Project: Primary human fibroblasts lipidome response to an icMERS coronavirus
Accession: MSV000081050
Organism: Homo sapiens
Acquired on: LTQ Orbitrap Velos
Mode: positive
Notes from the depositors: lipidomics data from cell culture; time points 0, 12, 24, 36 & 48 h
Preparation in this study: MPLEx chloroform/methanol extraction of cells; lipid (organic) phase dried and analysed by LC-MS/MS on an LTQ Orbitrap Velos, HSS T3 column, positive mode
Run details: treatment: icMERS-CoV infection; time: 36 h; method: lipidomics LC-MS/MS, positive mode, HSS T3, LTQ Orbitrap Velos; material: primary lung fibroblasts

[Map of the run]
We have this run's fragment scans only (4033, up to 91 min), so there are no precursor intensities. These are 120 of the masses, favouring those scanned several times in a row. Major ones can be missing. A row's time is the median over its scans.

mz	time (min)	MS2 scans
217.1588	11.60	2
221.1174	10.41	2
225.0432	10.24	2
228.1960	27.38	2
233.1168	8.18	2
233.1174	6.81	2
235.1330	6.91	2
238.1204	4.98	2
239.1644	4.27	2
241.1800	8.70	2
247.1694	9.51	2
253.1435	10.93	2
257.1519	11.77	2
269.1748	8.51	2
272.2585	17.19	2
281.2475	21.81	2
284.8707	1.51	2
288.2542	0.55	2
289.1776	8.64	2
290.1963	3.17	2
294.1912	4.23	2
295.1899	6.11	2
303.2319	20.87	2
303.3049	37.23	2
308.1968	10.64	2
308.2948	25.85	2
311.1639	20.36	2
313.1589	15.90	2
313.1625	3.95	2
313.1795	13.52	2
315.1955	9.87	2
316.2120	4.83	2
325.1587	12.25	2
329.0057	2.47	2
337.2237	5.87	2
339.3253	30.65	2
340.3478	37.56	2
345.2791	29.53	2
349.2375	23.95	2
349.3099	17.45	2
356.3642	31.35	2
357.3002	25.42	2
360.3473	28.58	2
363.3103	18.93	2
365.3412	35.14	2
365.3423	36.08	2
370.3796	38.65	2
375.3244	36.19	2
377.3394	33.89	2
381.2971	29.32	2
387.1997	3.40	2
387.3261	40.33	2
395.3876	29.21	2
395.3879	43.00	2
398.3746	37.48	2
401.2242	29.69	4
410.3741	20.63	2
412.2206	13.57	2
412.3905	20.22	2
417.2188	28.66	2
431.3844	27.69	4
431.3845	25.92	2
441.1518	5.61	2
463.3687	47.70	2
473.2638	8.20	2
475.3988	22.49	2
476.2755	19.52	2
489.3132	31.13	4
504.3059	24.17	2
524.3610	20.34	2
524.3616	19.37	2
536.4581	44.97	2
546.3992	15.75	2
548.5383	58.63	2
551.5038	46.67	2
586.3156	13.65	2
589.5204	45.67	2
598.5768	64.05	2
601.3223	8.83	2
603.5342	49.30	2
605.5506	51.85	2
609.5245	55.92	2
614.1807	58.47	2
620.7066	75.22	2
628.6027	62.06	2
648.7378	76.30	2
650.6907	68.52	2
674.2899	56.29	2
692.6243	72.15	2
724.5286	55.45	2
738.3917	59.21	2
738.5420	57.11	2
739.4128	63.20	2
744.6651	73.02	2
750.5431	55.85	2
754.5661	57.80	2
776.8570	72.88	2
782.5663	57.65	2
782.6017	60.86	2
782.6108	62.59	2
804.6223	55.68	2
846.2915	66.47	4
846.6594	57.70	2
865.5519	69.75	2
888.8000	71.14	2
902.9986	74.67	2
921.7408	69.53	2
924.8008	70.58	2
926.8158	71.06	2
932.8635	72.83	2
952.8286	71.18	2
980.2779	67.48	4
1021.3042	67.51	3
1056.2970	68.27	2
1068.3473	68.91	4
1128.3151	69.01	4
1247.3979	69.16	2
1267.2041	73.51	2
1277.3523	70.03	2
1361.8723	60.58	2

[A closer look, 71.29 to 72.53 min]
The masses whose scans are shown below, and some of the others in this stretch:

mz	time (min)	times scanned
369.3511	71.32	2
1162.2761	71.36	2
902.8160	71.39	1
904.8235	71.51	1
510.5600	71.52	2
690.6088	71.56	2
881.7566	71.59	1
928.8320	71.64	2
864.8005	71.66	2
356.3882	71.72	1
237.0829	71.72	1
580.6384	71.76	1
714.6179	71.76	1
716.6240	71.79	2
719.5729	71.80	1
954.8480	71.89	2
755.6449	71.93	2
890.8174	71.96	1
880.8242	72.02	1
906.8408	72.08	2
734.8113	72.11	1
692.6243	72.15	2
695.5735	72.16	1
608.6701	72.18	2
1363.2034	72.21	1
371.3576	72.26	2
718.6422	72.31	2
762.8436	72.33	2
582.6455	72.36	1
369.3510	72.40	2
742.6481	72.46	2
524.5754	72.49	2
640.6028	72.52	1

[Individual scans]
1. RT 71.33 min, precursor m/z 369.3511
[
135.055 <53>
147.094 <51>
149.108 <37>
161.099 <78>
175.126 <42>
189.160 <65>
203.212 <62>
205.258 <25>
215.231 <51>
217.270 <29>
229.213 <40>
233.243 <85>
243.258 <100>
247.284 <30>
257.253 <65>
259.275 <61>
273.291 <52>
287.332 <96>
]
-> Composition C27H45+; not identified further. A better scan would help confirm this. Some main peaks are unassigned, so the spectrum may be mixed.

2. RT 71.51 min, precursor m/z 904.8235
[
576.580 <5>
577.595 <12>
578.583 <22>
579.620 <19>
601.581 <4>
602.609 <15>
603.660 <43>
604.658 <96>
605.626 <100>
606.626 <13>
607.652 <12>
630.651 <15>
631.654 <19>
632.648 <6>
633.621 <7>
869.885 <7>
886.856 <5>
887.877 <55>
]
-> Composition C57H108NO6+; not identified further. The selected precursor is its M+2 isotope peak.

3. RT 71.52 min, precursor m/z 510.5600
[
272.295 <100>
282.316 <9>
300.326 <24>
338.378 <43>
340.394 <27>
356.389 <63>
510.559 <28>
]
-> Ion C34H72NO+, likely [M]+ of C34H72NO; structure open.
Peaks:
- 272.295: C17H38NO+
- 282.316: C19H40N+
- 300.326: C19H42NO+
- 338.378: C23H48N+ (loss of C11H24O)
- 340.394: C23H50N+ (loss of C11H22O)
- 356.389: C23H50NO+ (loss of C11H22)
- 510.559: C34H72NO+ precursor
Candidates for C34H72NO [M]+, with the chance of each:
- CCCCCCCCCCCCCCCCC[N+](CCO)(CCCC)CCCCCCCCCCC (in silico), p=0.14
- other, p=0.86

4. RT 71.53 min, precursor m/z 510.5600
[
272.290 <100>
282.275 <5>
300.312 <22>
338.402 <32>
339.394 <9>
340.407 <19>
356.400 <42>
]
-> Composition C34H72NO+; not identified further. A better scan would help confirm this. Some main peaks are unassigned, so the spectrum may be mixed.

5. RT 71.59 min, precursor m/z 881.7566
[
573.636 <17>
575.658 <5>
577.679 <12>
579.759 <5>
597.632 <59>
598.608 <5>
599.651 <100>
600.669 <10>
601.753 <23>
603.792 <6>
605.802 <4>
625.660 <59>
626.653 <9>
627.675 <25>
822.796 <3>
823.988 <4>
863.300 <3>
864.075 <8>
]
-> Tentative composition C55H102NaO6+.
Peaks:
- 599.651: C43H83+

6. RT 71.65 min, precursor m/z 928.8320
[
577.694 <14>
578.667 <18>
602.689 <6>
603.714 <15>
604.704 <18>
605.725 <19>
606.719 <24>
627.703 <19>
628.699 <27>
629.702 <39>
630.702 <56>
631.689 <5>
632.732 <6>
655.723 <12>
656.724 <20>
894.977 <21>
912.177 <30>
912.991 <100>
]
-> Tentative composition C59H110NO6+.

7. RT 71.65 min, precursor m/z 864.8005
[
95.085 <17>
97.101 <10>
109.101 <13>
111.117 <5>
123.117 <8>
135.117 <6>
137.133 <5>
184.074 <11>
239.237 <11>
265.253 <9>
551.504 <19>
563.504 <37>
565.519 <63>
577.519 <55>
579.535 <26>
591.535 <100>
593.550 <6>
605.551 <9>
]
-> Lipid: TG 51:1 (C54H102O6, [M+NH4]+). Sum composition; the individual chains are not resolved.
Peaks:
- 95.085: C7H11+
- 97.101: C7H13+
- 109.101: C8H13+
- 111.117: C8H15+
- 123.117: C9H15+
- 135.117: C10H15+
- 137.133: C10H17+
- 239.237: C16H31O+
- 265.253: C18H33O+
- 551.504: C35H67O4+
- 563.504: C36H67O4+
- 565.519: C36H69O4+
- 577.519: C37H69O4+
- 579.535: C37H71O4+
- 591.535: C38H71O4+
- 593.550: C38H73O4+
- 605.551: C39H73O4+

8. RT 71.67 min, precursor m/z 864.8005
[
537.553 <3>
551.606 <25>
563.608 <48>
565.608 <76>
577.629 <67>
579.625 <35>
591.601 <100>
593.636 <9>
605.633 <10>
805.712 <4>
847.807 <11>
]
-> Tentative composition C54H106NO6+. A better scan would help confirm this.

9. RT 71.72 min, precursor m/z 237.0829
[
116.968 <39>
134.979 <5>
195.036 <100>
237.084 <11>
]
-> Likely inorganic or metal-containing ion.

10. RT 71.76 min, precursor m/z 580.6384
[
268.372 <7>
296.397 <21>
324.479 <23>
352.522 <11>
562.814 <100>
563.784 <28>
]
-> Likely inorganic or metal-containing ion. A better scan would help confirm this.

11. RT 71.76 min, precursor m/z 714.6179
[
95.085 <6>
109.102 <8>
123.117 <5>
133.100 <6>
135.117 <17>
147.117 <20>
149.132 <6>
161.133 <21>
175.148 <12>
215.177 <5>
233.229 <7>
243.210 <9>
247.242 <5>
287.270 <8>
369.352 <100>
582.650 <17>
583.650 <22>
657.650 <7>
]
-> Fragments are those of a cholesteryl ester. Mass fits CE 22:6, C49H76O2, as [M+NH4]+. The chain is known only by its carbons and double bonds.
Peaks:
- 95.085: C7H11+
- 109.102: C8H13+
- 123.117: C9H15+
- 135.117: C10H15+
- 147.117: C11H15+
- 149.132: C11H17+
- 161.133: C12H17+
- 175.148: C13H19+
- 243.210: C18H27+
- 247.242: C18H31+
- 369.352: C27H45+

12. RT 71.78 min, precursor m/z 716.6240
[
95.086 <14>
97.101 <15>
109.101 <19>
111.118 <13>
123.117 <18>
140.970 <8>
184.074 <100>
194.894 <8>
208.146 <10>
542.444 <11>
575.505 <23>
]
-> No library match. Formula: undetermined. Low-mass fragments fit 123.117 C9H15+, 109.101 C8H13+, 97.101 C7H13+, 95.086 C7H11+.

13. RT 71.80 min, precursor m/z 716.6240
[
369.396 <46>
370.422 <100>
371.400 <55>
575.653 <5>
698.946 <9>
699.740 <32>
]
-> Tentative composition C49H80NO2+. The selected precursor is its M+2 isotope peak.

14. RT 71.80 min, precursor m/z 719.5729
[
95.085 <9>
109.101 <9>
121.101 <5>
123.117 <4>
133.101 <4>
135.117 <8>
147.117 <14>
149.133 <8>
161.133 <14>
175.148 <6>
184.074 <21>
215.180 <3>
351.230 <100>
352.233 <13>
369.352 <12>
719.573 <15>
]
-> Elutes with scan 11, and the two masses fit one molecule, C49H76O2, as [M+NH4]+ there and [M+Na]+ here. Probably CE 22:6, C49H76O2, as [M+Na]+.
Peaks:
- 95.085: C7H11+
- 109.101: C8H13+
- 121.101: C9H13+
- 123.117: C9H15+
- 135.117: C10H15+
- 147.117: C11H15+
- 149.133: C11H17+
- 161.133: C12H17+
- 175.148: C13H19+
- 351.230: C22H32NaO2+
- 369.352: C27H45+
- 719.573: C49H76NaO2+ precursor

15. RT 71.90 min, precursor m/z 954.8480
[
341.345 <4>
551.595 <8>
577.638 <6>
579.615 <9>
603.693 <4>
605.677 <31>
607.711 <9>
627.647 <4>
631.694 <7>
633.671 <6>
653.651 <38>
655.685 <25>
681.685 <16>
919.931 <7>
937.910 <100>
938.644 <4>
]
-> Tentative composition C61H112NO6+.

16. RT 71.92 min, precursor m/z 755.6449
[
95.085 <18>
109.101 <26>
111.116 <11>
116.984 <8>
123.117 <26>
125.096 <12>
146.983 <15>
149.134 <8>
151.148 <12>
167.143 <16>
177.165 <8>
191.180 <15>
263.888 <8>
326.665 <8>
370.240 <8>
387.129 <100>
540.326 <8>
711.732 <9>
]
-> Tentative composition C44H88N2O5P+. A better scan would help confirm this.
Peaks:
- 95.085: C7H11+
- 109.101: C8H13+
- 111.116: C8H15+
- 123.117: C9H15+
- 125.096: C8H13O+
- 151.148: C11H19+
- 167.143: C11H19O+
- 191.180: C14H23+

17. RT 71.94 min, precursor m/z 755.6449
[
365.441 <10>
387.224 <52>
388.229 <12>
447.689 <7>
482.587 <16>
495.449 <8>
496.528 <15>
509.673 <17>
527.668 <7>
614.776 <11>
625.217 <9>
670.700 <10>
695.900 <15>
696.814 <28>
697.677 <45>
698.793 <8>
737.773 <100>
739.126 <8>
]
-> Tentative composition C44H88N2O5P+. A better scan would help confirm this.

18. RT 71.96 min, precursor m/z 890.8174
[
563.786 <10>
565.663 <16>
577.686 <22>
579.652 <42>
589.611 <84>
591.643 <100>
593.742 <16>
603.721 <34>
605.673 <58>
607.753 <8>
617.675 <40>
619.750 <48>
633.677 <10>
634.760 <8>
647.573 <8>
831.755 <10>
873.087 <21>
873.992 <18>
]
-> Tentative composition C56H108NO6+.

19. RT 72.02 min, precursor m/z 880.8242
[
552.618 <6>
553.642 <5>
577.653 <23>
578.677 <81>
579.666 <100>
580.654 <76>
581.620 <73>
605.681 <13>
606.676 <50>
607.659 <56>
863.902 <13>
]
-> Tentative composition C55H108NO6+. The selected precursor is its M+2 isotope peak.

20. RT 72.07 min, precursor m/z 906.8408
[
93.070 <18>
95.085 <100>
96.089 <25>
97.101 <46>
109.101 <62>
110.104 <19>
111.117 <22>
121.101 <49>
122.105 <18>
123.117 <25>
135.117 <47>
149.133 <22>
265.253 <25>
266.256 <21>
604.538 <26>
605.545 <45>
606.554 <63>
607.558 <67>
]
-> Tentative composition C57H110NO6+.

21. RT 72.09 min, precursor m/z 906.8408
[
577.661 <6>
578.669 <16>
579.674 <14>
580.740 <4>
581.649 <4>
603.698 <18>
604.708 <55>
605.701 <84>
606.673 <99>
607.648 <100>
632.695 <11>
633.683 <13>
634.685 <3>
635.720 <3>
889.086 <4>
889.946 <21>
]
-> Tentative composition C57H110NO6+. The selected precursor is its M+2 isotope peak.

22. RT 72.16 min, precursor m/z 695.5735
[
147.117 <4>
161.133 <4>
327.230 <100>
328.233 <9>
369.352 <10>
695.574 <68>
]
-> Probably CE 20:4, C47H76O2, as [M+Na]+.
Peaks:
- 327.230: C20H32NaO2+
- 369.352: C27H45+
- 695.574: C47H76NaO2+ precursor

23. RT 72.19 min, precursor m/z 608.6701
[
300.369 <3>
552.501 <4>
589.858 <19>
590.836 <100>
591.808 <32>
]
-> Likely inorganic or metal-containing ion.

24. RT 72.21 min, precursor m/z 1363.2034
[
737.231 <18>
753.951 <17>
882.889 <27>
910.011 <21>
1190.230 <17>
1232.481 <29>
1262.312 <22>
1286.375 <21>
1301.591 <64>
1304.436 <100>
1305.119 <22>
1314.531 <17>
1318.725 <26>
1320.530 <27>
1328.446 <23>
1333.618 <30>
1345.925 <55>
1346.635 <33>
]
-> Composition C94H156NO4+; not identified further. Another ion of the same compound would help confirm this. Some main peaks are unassigned, so the spectrum may be mixed.

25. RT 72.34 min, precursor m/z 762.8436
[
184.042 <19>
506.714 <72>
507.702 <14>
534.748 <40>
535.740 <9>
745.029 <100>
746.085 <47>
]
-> Tentative composition C52H108NO+. A better scan would help confirm this.

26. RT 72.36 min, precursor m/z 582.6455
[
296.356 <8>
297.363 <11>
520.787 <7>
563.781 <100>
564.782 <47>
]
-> Likely inorganic or metal-containing ion.

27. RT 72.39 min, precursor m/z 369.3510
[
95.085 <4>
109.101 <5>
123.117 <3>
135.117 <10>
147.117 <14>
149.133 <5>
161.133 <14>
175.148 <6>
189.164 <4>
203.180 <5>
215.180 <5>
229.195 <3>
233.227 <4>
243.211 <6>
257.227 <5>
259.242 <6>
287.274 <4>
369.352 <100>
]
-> Composition C27H45+; not identified further.
Peaks:
- 95.085: C7H11+
- 109.101: C8H13+
- 123.117: C9H15+
- 135.117: C10H15+
- 147.117: C11H15+
- 149.133: C11H17+
- 161.133: C12H17+
- 175.148: C13H19+ (loss of C14H26)
- 189.164: C14H21+ (loss of C13H24)
- 203.180: C15H23+ (loss of C12H22)
- 215.180: C16H23+ (loss of C11H22)
- 229.195: C17H25+ (loss of C10H20)
- 233.227: C17H29+ (loss of C10H16)
- 243.211: C18H27+ (loss of C9H18)
- 257.227: C19H29+ (loss of C8H16)
- 259.242: C19H31+ (loss of C8H14)
- 287.274: C21H35+ (loss of C6H10)
- 369.352: C27H45+ precursor

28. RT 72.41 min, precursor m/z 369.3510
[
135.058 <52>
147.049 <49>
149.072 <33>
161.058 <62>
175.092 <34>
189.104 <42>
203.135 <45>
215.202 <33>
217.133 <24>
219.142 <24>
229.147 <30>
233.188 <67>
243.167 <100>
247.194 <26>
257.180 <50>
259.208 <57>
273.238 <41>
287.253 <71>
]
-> Composition C27H45+; not identified further. A better scan would help confirm this. Some main peaks are unassigned, so the spectrum may be mixed.

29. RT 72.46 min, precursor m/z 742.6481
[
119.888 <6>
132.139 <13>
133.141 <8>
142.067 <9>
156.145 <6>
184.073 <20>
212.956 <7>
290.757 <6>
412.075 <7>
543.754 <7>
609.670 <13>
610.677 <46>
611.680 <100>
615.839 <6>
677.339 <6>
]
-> Tentative composition C51H84NO2+. A better scan would help confirm this.

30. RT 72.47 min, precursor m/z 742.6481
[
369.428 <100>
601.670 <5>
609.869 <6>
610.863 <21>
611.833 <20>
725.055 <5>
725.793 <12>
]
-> Tentative composition C51H84NO2+. A better scan would help confirm this. Some main peaks are unassigned, so the spectrum may be mixed.

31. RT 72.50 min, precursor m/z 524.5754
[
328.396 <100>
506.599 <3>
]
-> Composition C35H74NO+; not identified further. A better scan would help confirm this.

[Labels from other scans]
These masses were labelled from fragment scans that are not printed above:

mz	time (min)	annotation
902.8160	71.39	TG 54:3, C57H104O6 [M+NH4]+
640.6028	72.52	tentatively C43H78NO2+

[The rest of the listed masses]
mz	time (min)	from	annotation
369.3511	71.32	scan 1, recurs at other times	probably C27H45+ (the spectrum may be mixed) (perhaps background, or a peak's tail)
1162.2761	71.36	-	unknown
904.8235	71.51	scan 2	perhaps an isotope peak of C57H108NO6+
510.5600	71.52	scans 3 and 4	probably C34H72NO [M]+
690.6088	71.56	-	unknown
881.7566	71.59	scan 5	tentatively C55H102NaO6+
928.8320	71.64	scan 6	tentatively C59H110NO6+
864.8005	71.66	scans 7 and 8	TG 51:1, C54H102O6 [M+NH4]+
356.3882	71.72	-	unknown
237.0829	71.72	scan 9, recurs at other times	probably an inorganic or metal-containing ion (perhaps background, or a peak's tail)
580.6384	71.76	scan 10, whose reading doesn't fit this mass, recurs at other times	unknown (perhaps background, or a peak's tail)
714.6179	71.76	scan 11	CE 22:6, C49H76O2 [M+NH4]+
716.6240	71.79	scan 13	perhaps an isotope peak of C49H80NO2+
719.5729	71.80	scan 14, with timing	probably [M+Na]+ of the molecule that gives 714.6179 (CE 22:6)
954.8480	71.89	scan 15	tentatively C61H112NO6+
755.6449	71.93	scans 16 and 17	tentatively C44H88N2O5P+
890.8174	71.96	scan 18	tentatively C56H108NO6+
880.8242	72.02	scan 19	perhaps an isotope peak of C55H108NO6+
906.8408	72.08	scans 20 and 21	perhaps an isotope peak of C57H110NO6+
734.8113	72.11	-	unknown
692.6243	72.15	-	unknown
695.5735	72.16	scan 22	likely CE 20:4, C47H76O2 [M+Na]+
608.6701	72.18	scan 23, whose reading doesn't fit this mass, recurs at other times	unknown (perhaps background, or a peak's tail)
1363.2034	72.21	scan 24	probably C94H156NO4+ (the spectrum may be mixed)
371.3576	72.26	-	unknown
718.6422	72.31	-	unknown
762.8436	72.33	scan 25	tentatively C52H108NO+
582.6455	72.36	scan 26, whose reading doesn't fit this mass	unknown
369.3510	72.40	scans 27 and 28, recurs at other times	C27H45+ (perhaps background, or a peak's tail)
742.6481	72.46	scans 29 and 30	tentatively C51H84NO2+
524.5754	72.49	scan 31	probably C35H74NO+

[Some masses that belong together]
- At 71.76 min, 2 masses probably come from one molecule, CE 22:6 (C49H76O2): 714.6179 [M+NH4]+ and 719.5729 [M+Na]+.